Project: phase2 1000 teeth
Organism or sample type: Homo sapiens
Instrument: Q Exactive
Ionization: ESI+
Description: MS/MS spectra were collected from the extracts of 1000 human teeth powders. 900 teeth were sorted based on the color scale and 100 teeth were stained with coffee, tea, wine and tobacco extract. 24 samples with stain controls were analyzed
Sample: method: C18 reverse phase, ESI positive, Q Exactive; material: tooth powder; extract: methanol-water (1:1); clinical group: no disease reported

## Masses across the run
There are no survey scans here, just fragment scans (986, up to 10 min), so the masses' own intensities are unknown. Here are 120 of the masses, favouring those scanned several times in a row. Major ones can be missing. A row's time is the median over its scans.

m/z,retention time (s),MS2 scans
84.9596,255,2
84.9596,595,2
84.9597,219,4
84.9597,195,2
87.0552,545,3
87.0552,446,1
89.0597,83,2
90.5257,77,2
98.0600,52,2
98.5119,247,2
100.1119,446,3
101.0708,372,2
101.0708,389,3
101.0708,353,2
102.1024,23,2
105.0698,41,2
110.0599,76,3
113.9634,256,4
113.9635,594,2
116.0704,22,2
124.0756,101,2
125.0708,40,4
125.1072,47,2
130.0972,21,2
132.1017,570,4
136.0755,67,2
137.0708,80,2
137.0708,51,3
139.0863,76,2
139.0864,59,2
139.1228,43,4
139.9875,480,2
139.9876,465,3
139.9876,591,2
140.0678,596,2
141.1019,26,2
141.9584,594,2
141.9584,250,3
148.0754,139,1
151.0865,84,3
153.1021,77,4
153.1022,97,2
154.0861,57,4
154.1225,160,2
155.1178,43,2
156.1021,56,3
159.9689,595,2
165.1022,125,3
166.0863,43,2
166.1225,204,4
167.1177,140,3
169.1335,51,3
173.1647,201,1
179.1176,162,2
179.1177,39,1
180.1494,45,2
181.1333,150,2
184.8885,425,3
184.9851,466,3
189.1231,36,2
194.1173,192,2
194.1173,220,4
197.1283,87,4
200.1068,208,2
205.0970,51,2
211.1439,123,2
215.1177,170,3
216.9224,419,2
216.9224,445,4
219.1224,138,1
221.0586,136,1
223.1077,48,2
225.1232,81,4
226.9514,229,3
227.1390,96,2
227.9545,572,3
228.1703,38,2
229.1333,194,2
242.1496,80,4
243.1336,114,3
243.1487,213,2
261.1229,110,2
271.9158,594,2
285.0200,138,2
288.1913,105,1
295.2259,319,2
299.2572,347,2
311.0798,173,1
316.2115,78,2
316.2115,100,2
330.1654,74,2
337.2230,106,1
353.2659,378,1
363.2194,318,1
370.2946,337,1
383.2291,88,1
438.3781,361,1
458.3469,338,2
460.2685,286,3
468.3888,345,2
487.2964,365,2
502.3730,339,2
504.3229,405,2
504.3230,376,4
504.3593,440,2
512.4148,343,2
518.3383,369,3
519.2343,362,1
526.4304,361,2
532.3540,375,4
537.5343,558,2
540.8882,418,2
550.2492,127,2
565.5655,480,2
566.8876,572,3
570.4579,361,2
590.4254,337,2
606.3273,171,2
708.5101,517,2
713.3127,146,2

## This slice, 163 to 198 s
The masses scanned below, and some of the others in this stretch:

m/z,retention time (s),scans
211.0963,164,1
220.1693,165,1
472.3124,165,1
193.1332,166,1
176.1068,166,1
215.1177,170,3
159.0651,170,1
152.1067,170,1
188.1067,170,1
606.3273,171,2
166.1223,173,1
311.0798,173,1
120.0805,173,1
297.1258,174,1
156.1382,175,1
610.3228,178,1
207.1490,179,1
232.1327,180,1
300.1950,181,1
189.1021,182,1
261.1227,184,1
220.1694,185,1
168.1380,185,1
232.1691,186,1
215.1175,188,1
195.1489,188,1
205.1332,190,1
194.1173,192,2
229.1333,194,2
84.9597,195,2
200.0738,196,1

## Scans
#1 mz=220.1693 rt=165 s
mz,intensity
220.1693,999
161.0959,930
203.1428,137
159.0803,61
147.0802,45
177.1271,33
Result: Ion formula C14H22NO+; adduct and structure open. (p = 1.00).
Peak assignments:
- m/z 220.1693 C14H22NO+ (precursor)
- m/z 203.1428 C14H19O+ loss of NH3
- m/z 161.0959 C11H13O+ loss of C3H9N
- m/z 147.0802 C10H11O+ loss of C4H11N

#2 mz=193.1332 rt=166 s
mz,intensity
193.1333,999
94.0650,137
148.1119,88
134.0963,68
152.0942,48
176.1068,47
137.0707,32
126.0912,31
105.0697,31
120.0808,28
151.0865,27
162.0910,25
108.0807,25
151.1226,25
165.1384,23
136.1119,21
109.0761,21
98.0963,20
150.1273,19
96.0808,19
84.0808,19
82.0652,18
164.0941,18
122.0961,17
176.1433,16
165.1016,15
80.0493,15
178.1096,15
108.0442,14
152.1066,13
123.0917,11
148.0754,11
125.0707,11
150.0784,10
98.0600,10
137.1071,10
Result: Ion formula C11H17N2O+; adduct and structure open. (p = 0.97).
Peak assignments:
- m/z 193.1333 C11H17N2O+ (precursor)
- m/z 176.1068 C11H14NO+ loss of NH3
- m/z 165.1384 C10H17N2+ loss of CO
- m/z 165.1016 C9H13N2O+ loss of C2H4
- m/z 164.0941 C9H12N2O+•
- m/z 162.0910 C10H12NO+ loss of CH5N
- m/z 152.1066 C9H14NO+ loss of C2H3N
- m/z 152.0942 C8H12N2O+•
- m/z 151.1226 C9H15N2+ loss of C2H2O
- m/z 151.0865 C8H11N2O+ loss of C3H6
- m/z 150.1273 C10H16N+ loss of HNCO
- m/z 148.1119 C10H14N+ loss of CH3NO
- m/z 148.0754 C9H10NO+ loss of C2H7N
- m/z 137.1071 C8H13N2+ loss of C3H4O
- m/z 137.0707 C7H9N2O+ loss of C4H8
- m/z 136.1119 C9H14N+ loss of C2H3NO
- m/z 134.0963 C9H12N+ loss of C2H5NO
- m/z 126.0912 C7H12NO+ loss of C4H5N
- m/z 125.0707 C6H9N2O+ loss of C5H8
- m/z 123.0917 C7H11N2+ loss of C4H6O
- m/z 122.0961 C8H12N+ loss of C3H5NO
- m/z 120.0808 C8H10N+ loss of C3H7NO
- m/z 109.0761 C6H9N2+ loss of C5H8O
- m/z 108.0807 C7H10N+ loss of C4H7NO
- m/z 108.0442 C6H6NO+ loss of C5H11N
- m/z 105.0697 C8H9+ loss of C3H8N2O
- m/z 98.0963 C6H12N+ loss of C5H5NO
- m/z 98.0600 C5H8NO+ loss of C6H9N
- m/z 96.0808 C6H10N+ loss of C5H7NO
- m/z 94.0650 C6H8N+ loss of C5H9NO
- m/z 84.0808 C5H10N+
- m/z 82.0652 C5H8N+
- m/z 80.0493 C5H6N+

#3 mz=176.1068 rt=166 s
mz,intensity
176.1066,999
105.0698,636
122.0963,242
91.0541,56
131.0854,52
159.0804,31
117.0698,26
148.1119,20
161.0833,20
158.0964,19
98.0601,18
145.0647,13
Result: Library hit: C3 1 N-Acyl 2-phenylethylamine; C11H13NO; [M+H]+; C=CC(=O)NCCc1ccccc1. No standard was run, so an isomer is possible.
Peak assignments:
- m/z 176.1066 C11H14NO+ (precursor)
- m/z 159.0804 C11H11O+ loss of NH3
- m/z 158.0964 C11H12N+ loss of H2O
- m/z 148.1119 C10H14N+ loss of CO
- m/z 145.0647 C10H9O+ loss of CH5N
- m/z 131.0854 C10H11+ loss of CH3NO
- m/z 122.0963 C8H12N+ (piece *NCCc1ccccc1)
- m/z 117.0698 C9H9+ loss of C2H5NO
- m/z 105.0698 C8H9+ (piece *CCc1ccccc1)
- m/z 98.0601 C5H8NO+ (piece *CCNC(=O)C=C)
- m/z 91.0541 C7H7+ benzyl/tropylium

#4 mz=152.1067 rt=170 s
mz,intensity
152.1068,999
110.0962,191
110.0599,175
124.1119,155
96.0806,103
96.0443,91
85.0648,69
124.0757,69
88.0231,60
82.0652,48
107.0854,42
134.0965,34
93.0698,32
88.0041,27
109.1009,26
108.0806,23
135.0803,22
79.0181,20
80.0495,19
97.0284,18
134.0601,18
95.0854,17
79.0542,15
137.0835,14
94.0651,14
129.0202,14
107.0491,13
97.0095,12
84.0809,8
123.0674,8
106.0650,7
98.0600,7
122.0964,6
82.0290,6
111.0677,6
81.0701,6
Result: Ion formula C9H14NO+; adduct and structure open. (p = 0.99).
Peak assignments:
- m/z 152.1068 C9H14NO+ (precursor)
- m/z 135.0803 C9H11O+ loss of NH3
- m/z 134.0965 C9H12N+ loss of H2O
- m/z 124.1119 C8H14N+ loss of CO
- m/z 124.0757 C7H10NO+ loss of C2H4
- m/z 110.0962 C7H12N+ loss of C2H2O
- m/z 110.0599 C6H8NO+ loss of C3H6
- m/z 109.1009 C8H13+ loss of HNCO
- m/z 108.0806 C7H10N+ loss of C2H4O
- m/z 107.0854 C8H11+ loss of CH3NO
- m/z 107.0491 C7H7O+ loss of C2H7N
- m/z 96.0806 C6H10N+ loss of C3H4O
- m/z 96.0443 C5H6NO+ loss of C4H8
- m/z 95.0854 C7H11+ loss of C2H3NO
- m/z 94.0651 C6H8N+ loss of C3H6O
- m/z 93.0698 C7H9+ loss of C2H5NO
- m/z 85.0648 C5H9O+ loss of C4H5N
- m/z 84.0809 C5H10N+ loss of C4H4O
- m/z 82.0652 C5H8N+ loss of C4H6O
- m/z 80.0495 C5H6N+ loss of C4H8O
- m/z 79.0542 C6H7+ loss of C3H7NO
- m/z 79.0181 C5H3O+ loss of C4H11N

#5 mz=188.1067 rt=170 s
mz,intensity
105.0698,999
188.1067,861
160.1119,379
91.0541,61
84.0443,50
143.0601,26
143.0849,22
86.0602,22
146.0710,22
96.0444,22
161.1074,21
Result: Ion formula C12H14NO+; adduct and structure open. (p = 0.99).
Peak assignments:
- m/z 188.1067 C12H14NO+ (precursor)
- m/z 160.1119 C11H14N+ loss of CO
- m/z 105.0698 C8H9+ loss of C4H5NO
- m/z 91.0541 C7H7+ loss of C5H7NO
- m/z 84.0443 C4H6NO+

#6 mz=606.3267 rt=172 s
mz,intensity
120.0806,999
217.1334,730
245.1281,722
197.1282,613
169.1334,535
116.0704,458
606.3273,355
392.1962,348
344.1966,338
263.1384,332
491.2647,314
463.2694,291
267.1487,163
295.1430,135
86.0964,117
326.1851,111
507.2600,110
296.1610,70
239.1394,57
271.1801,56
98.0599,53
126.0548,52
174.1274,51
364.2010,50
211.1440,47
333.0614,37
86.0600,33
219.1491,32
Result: C33H44N5O6+; most likely C33H43N5O6 as [M+H]+. No structure assigned. (p = 1.00).
Structure candidates for C33H43N5O6 [M+H]+, most likely first:
- CC(C)C(N)C(=O)N1CCCC1C(=O)NC(Cc1ccccc1)C(=O)NC(Cc1ccccc1)C(=O)N1CCCC1C(=O)O (in silico) (22%)
- none of these (78%)
Peak assignments:
- m/z 606.3273 C33H44N5O6+ (precursor)
- m/z 507.2600 C28H35N4O5+ loss of C5H9NO
- m/z 491.2647 C28H35N4O4+
- m/z 463.2694 C27H35N4O3+
- m/z 392.1962 C23H26N3O3+
- m/z 364.2010 C22H26N3O2+
- m/z 344.1966 C19H26N3O3+
- m/z 326.1851 C19H24N3O2+
- m/z 296.1610 C14H22N3O4+
- m/z 295.1430 C18H19N2O2+
- m/z 271.1801 C17H23N2O+
- m/z 267.1487 C17H19N2O+
- m/z 263.1384 C14H19N2O3+
- m/z 245.1281 C14H17N2O2+
- m/z 239.1394 C12H19N2O3+
- m/z 217.1334 C13H17N2O+
- m/z 211.1440 C11H19N2O2+
- m/z 197.1282 C10H17N2O2+
- m/z 174.1274 C12H16N+
- m/z 169.1334 C9H17N2O+
- m/z 126.0548 C6H8NO2+
- m/z 120.0806 C8H10N+
- m/z 116.0704 C5H10NO2+
- m/z 98.0599 C5H8NO+
- m/z 86.0964 C5H12N+

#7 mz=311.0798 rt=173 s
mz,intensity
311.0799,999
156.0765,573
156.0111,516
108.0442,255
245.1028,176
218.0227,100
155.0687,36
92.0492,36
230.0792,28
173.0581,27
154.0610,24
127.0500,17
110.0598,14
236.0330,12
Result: Neutral formula C12H14N4O4S ([M+H]+); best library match Sulfadimethoxine, SMILES COc1cc(NS(=O)(=O)c2ccc(N)cc2)nc(OC)n1. Stereochemistry is not determined. (Benzene and substituted derivatives).
Peak assignments:
- m/z 311.0799 C12H15N4O4S+ (precursor)
- m/z 245.1028 C12H13N4O2+ loss of H2O2S
- m/z 218.0227 C6H8N3O4S+ (piece *S(=O)(=O)Nc1cc(OC)nc(OC)n1)
- m/z 156.0765 C6H10N3O2+ (piece *Nc1cc(OC)nc(OC)n1)
- m/z 156.0111 C6H6NO2S+ (piece *S(=O)(=O)c1ccc(N)cc1)
- m/z 154.0610 C6H8N3O2+ (piece *Nc1cc(OC)nc(OC)n1)
- m/z 127.0500 C5H7N2O2+
- m/z 110.0598 C6H8NO+
- m/z 108.0442 C6H6NO+
- m/z 92.0492 C6H6N+ (piece *c1ccc(N)cc1)

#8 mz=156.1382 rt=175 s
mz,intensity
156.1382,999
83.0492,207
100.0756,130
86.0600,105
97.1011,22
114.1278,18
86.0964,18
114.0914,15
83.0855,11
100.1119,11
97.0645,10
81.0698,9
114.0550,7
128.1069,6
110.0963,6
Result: C9H18NO+; most likely C9H17NO as [M+H]+. No structure assigned. (p = 0.98).
Structure candidates for C9H17NO [M+H]+, most likely first:
- 3-methyl-N-(2-methylpropyl)but-2-enamide, CC(C)=CC(=O)NCC(C)C (34%)
- N-pentylbut-2-enamide, CC=CC(=O)NCCCCC (13%)
- none of these (53%)
Peak assignments:
- m/z 156.1382 C9H18NO+ (precursor)
- m/z 114.1278 C7H16N+ loss of C2H2O
- m/z 114.0914 C6H12NO+ loss of C3H6
- m/z 100.1119 C6H14N+ loss of C3H4O
- m/z 100.0756 C5H10NO+ loss of C4H8
- m/z 97.1011 C7H13+ loss of C2H5NO
- m/z 97.0645 C6H9O+ loss of C3H9N
- m/z 86.0964 C5H12N+ loss of C4H6O
- m/z 86.0600 C4H8NO+ loss of C5H10
- m/z 83.0855 C6H11+ loss of C3H7NO
- m/z 83.0492 C5H7O+ loss of C4H11N
- m/z 81.0698 C6H9+ loss of C3H9NO

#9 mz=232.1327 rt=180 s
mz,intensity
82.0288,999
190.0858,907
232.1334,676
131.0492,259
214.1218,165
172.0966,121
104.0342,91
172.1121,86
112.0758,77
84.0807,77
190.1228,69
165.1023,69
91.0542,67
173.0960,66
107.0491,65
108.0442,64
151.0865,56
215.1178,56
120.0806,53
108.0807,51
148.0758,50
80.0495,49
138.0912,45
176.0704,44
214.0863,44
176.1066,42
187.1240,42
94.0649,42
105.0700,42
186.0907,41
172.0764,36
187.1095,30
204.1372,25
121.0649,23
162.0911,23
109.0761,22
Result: Ion formula C14H18NO2+; adduct and structure open. (p = 0.99).
Peak assignments:
- m/z 232.1334 C14H18NO2+ (precursor)
- m/z 214.1218 C14H16NO+ loss of H2O
- m/z 190.1228 C12H16NO+ loss of C2H2O
- m/z 190.0858 C11H12NO2+ loss of C3H6
- m/z 186.0907 C12H12NO+ loss of C2H6O
- m/z 176.1066 C11H14NO+ loss of C3H4O
- m/z 176.0704 C10H10NO2+ loss of C4H8
- m/z 173.0960 C12H13O+ loss of C2H5NO
- m/z 172.1121 C12H14N+ loss of C2H4O2
- m/z 148.0758 C9H10NO+ loss of C5H8O
- m/z 138.0912 C8H12NO+ loss of C6H6O
- m/z 131.0492 C9H7O+
- m/z 120.0806 C8H10N+
- m/z 112.0758 C6H10NO+
- m/z 108.0807 C7H10N+
- m/z 108.0442 C6H6NO+
- m/z 107.0491 C7H7O+
- m/z 105.0700 C8H9+
- m/z 94.0649 C6H8N+
- m/z 91.0542 C7H7+
- m/z 84.0807 C5H10N+
- m/z 82.0288 C4H4NO+
- m/z 80.0495 C5H6N+

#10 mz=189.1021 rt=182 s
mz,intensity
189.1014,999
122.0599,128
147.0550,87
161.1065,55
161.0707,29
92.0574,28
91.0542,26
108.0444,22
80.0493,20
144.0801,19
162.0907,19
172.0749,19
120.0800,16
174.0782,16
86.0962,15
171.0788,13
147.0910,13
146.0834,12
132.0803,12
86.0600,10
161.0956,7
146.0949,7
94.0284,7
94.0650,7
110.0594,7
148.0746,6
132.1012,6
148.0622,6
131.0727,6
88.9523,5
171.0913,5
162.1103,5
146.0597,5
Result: Ion formula C11H13N2O+; adduct and structure open. (p = 0.95).
Peak assignments:
- m/z 189.1014 C11H13N2O+ (precursor)
- m/z 174.0782 C10H10N2O+•
- m/z 172.0749 C11H10NO+ loss of NH3
- m/z 171.0913 C11H11N2+ loss of H2O
- m/z 162.0907 C10H12NO+ loss of HCN
- m/z 161.1065 C10H13N2+ loss of CO
- m/z 161.0707 C9H9N2O+ loss of C2H4
- m/z 147.0910 C9H11N2+ loss of C2H2O
- m/z 147.0550 C8H7N2O+ loss of C3H6
- m/z 146.0597 C9H8NO+ loss of C2H5N
- m/z 144.0801 C10H10N+ loss of CH3NO
- m/z 132.0803 C9H10N+ loss of C2H3NO
- m/z 122.0599 C7H8NO+ loss of C4H5N
- m/z 120.0800 C8H10N+ loss of C3H3NO
- m/z 110.0594 C6H8NO+ loss of C5H5N
- m/z 108.0444 C6H6NO+ loss of C5H7N
- m/z 94.0650 C6H8N+ loss of C5H5NO
- m/z 94.0284 C5H4NO+ loss of C6H9N
- m/z 91.0542 C7H7+ loss of C4H6N2O
- m/z 86.0600 C4H8NO+
- m/z 80.0493 C5H6N+

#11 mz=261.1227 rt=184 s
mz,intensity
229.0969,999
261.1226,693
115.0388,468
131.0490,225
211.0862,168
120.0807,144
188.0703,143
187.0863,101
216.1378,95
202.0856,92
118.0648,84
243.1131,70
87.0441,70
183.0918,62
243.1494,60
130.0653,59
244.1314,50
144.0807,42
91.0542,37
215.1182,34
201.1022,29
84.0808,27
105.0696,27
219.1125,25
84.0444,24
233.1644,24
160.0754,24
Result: Ion formula C14H17N2O3+; adduct and structure open. (p = 1.00).
Peak assignments:
- m/z 261.1226 C14H17N2O3+ (precursor)
- m/z 243.1131 C14H15N2O2+ loss of H2O
- m/z 229.0969 C13H13N2O2+ loss of CH4O
- m/z 211.0862 C13H11N2O+
- m/z 202.0856 C12H12NO2+ loss of C2H5NO
- m/z 188.0703 C11H10NO2+ loss of C3H7NO
- m/z 187.0863 C11H11N2O+ loss of C3H6O2
- m/z 183.0918 C12H11N2+ loss of C2H6O3
- m/z 144.0807 C10H10N+
- m/z 131.0490 C9H7O+
- m/z 130.0653 C9H8N+
- m/z 120.0807 C8H10N+
- m/z 118.0648 C8H8N+
- m/z 115.0388 C5H7O3+
- m/z 87.0441 C4H7O2+

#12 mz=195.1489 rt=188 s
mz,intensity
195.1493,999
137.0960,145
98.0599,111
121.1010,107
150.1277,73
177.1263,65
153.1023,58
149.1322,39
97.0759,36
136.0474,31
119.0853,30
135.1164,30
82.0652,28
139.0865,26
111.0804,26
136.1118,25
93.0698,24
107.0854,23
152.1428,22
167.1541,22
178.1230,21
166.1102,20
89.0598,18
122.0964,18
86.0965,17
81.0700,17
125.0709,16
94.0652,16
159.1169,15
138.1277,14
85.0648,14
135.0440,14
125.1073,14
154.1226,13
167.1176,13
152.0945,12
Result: Ion formula C11H19N2O+; adduct and structure open. (p = 0.91).
Peak assignments:
- m/z 195.1493 C11H19N2O+ (precursor)
- m/z 178.1230 C11H16NO+ loss of NH3
- m/z 167.1541 C10H19N2+ loss of CO
- m/z 167.1176 C9H15N2O+ loss of C2H4
- m/z 166.1102 C9H14N2O+•
- m/z 154.1226 C9H16NO+ loss of C2H3N
- m/z 153.1023 C8H13N2O+ loss of C3H6
- m/z 152.1428 C10H18N+ loss of HNCO
- m/z 150.1277 C10H16N+ loss of CH3NO
- m/z 139.0865 C7H11N2O+ loss of C4H8
- m/z 138.1277 C9H16N+ loss of C2H3NO
- m/z 137.0960 C9H13O+ loss of C2H6N2
- m/z 136.1118 C9H14N+ loss of C2H5NO
- m/z 135.1164 C10H15+ loss of CH4N2O
- m/z 125.1073 C7H13N2+ loss of C4H6O
- m/z 125.0709 C6H9N2O+ loss of C5H10
- m/z 122.0964 C8H12N+ loss of C3H7NO
- m/z 121.1010 C9H13+ loss of C2H6N2O
- m/z 119.0853 C9H11+ loss of C2H8N2O
- m/z 111.0804 C7H11O+ loss of C4H8N2
- m/z 107.0854 C8H11+ loss of C3H8N2O
- m/z 98.0599 C5H8NO+ loss of C6H11N
- m/z 97.0759 C5H9N2+ loss of C6H10O
- m/z 94.0652 C6H8N+
- m/z 93.0698 C7H9+
- m/z 86.0965 C5H12N+
- m/z 85.0648 C5H9O+
- m/z 82.0652 C5H8N+
- m/z 81.0700 C6H9+

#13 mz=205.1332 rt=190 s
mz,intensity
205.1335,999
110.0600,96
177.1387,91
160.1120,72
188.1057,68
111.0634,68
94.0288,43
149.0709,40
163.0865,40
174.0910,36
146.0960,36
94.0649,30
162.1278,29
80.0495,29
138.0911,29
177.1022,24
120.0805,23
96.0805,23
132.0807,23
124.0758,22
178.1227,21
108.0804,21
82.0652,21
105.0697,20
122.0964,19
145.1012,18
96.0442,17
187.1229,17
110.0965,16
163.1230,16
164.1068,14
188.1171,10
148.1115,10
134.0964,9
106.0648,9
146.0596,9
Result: Ion formula C12H17N2O+; adduct and structure open. (p = 0.99).
Peak assignments:
- m/z 205.1335 C12H17N2O+ (precursor)
- m/z 187.1229 C12H15N2+ loss of H2O
- m/z 178.1227 C11H16NO+ loss of HCN
- m/z 177.1387 C11H17N2+ loss of CO
- m/z 177.1022 C10H13N2O+ loss of C2H4
- m/z 174.0910 C11H12NO+ loss of CH5N
- m/z 164.1068 C10H14NO+ loss of C2H3N
- m/z 163.1230 C10H15N2+ loss of C2H2O
- m/z 163.0865 C9H11N2O+ loss of C3H6
- m/z 162.1278 C11H16N+ loss of HNCO
- m/z 160.1120 C11H14N+ loss of CH3NO
- m/z 149.0709 C8H9N2O+ loss of C4H8
- m/z 148.1115 C10H14N+ loss of C2H3NO
- m/z 146.0960 C10H12N+ loss of C2H5NO
- m/z 146.0596 C9H8NO+ loss of C3H9N
- m/z 145.1012 C11H13+ loss of CH4N2O
- m/z 138.0911 C8H12NO+ loss of C4H5N
- m/z 134.0964 C9H12N+ loss of C3H5NO
- m/z 132.0807 C9H10N+ loss of C3H7NO
- m/z 124.0758 C7H10NO+ loss of C5H7N
- m/z 122.0964 C8H12N+ loss of C4H5NO
- m/z 120.0805 C8H10N+ loss of C4H7NO
- m/z 110.0965 C7H12N+ loss of C5H5NO
- m/z 110.0600 C6H8NO+ loss of C6H9N
- m/z 108.0804 C7H10N+ loss of C5H7NO
- m/z 106.0648 C7H8N+ loss of C5H9NO
- m/z 105.0697 C8H9+
- m/z 96.0805 C6H10N+
- m/z 96.0442 C5H6NO+
- m/z 94.0649 C6H8N+
- m/z 94.0288 C5H4NO+
- m/z 82.0652 C5H8N+
- m/z 80.0495 C5H6N+

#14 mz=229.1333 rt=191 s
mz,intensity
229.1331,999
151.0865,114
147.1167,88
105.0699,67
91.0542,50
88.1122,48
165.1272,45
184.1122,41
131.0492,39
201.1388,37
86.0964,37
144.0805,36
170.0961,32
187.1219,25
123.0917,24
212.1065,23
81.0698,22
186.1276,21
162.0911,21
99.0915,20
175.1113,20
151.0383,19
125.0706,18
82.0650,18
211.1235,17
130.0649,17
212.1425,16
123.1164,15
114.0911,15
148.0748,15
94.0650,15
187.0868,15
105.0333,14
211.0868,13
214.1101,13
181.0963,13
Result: C14H17N2O+; most likely C14H16N2O as [M+H]+. No structure assigned. (p = 0.78).
Peak assignments:
- m/z 229.1331 C14H17N2O+ (precursor)
- m/z 214.1101 C13H14N2O+•
- m/z 212.1065 C14H14NO+ loss of NH3
- m/z 211.1235 C14H15N2+ loss of H2O
- m/z 201.1388 C13H17N2+ loss of CO
- m/z 187.1219 C12H15N2+ loss of C2H2O
- m/z 187.0868 C11H11N2O+ loss of C3H6
- m/z 186.1276 C13H16N+ loss of HNCO
- m/z 184.1122 C13H14N+ loss of CH3NO
- m/z 175.1113 C12H15O+ loss of C2H2N2
- m/z 170.0961 C12H12N+ loss of C2H5NO
- m/z 162.0911 C10H12NO+ loss of C4H5N
- m/z 151.0865 C8H11N2O+ loss of C6H6
- m/z 148.0748 C9H10NO+ loss of C5H7N
- m/z 147.1167 C11H15+ loss of C3H2N2O
- m/z 144.0805 C10H10N+ loss of C4H7NO
- m/z 131.0492 C9H7O+ loss of C5H10N2
- m/z 130.0649 C9H8N+ loss of C5H9NO
- m/z 125.0706 C6H9N2O+
- m/z 123.0917 C7H11N2+
- m/z 114.0911 C6H12NO+
- m/z 105.0699 C8H9+
- m/z 105.0333 C7H5O+
- m/z 99.0915 C5H11N2+
- m/z 94.0650 C6H8N+
- m/z 91.0542 C7H7+
- m/z 86.0964 C5H12N+
- m/z 82.0650 C5H8N+
- m/z 81.0698 C6H9+

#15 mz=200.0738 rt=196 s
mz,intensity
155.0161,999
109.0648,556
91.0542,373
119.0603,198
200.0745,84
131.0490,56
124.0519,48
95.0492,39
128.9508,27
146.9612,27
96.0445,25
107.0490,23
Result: Ion formula C9H14NO2S+; adduct and structure open. (p = 1.00). Class: Benzene and substituted derivatives.
Peak assignments:
- m/z 200.0745 C9H14NO2S+ (precursor)
- m/z 155.0161 C7H7O2S+ loss of C2H7N
- m/z 131.0490 C9H7O+
- m/z 109.0648 C7H9O+ loss of C2H5NOS
- m/z 91.0542 C7H7+

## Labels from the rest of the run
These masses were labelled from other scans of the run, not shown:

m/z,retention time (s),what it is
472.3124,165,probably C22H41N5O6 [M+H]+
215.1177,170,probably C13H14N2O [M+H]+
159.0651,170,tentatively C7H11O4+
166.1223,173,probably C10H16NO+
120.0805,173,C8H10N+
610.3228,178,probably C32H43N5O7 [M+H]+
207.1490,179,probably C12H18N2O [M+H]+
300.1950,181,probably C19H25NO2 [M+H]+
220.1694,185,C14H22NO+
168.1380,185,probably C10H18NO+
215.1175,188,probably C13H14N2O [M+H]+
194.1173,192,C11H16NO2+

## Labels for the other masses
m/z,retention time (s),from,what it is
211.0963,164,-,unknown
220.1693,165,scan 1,C14H22NO+
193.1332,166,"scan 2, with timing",probably [M+NH4]+ of the molecule that gives 176.1068 (putatively C3 1 N-Acyl 2-phenylethylamine)
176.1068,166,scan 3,"putatively C3 1 N-Acyl 2-phenylethylamine, C11H13NO [M+H]+"
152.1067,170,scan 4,C9H14NO+
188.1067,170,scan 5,C12H14NO+
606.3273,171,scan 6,probably C33H43N5O6 [M+H]+
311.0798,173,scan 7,"putatively Sulfadimethoxine, C12H14N4O4S [M+H]+, often an added standard"
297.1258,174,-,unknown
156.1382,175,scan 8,probably C9H17NO [M+H]+
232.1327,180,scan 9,C14H18NO2+
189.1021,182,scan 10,C11H13N2O+
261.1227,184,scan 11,C14H17N2O3+
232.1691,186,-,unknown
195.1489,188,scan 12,C11H19N2O+
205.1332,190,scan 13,C12H17N2O+
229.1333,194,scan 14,probably C14H16N2O [M+H]+
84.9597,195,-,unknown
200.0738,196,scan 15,C9H14NO2S+

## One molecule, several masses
- At 166 s, 2 masses probably come from one molecule, putatively C3 1 N-Acyl 2-phenylethylamine (C11H13NO): 176.1068 [M+H]+ and 193.1332 [M+NH4]+.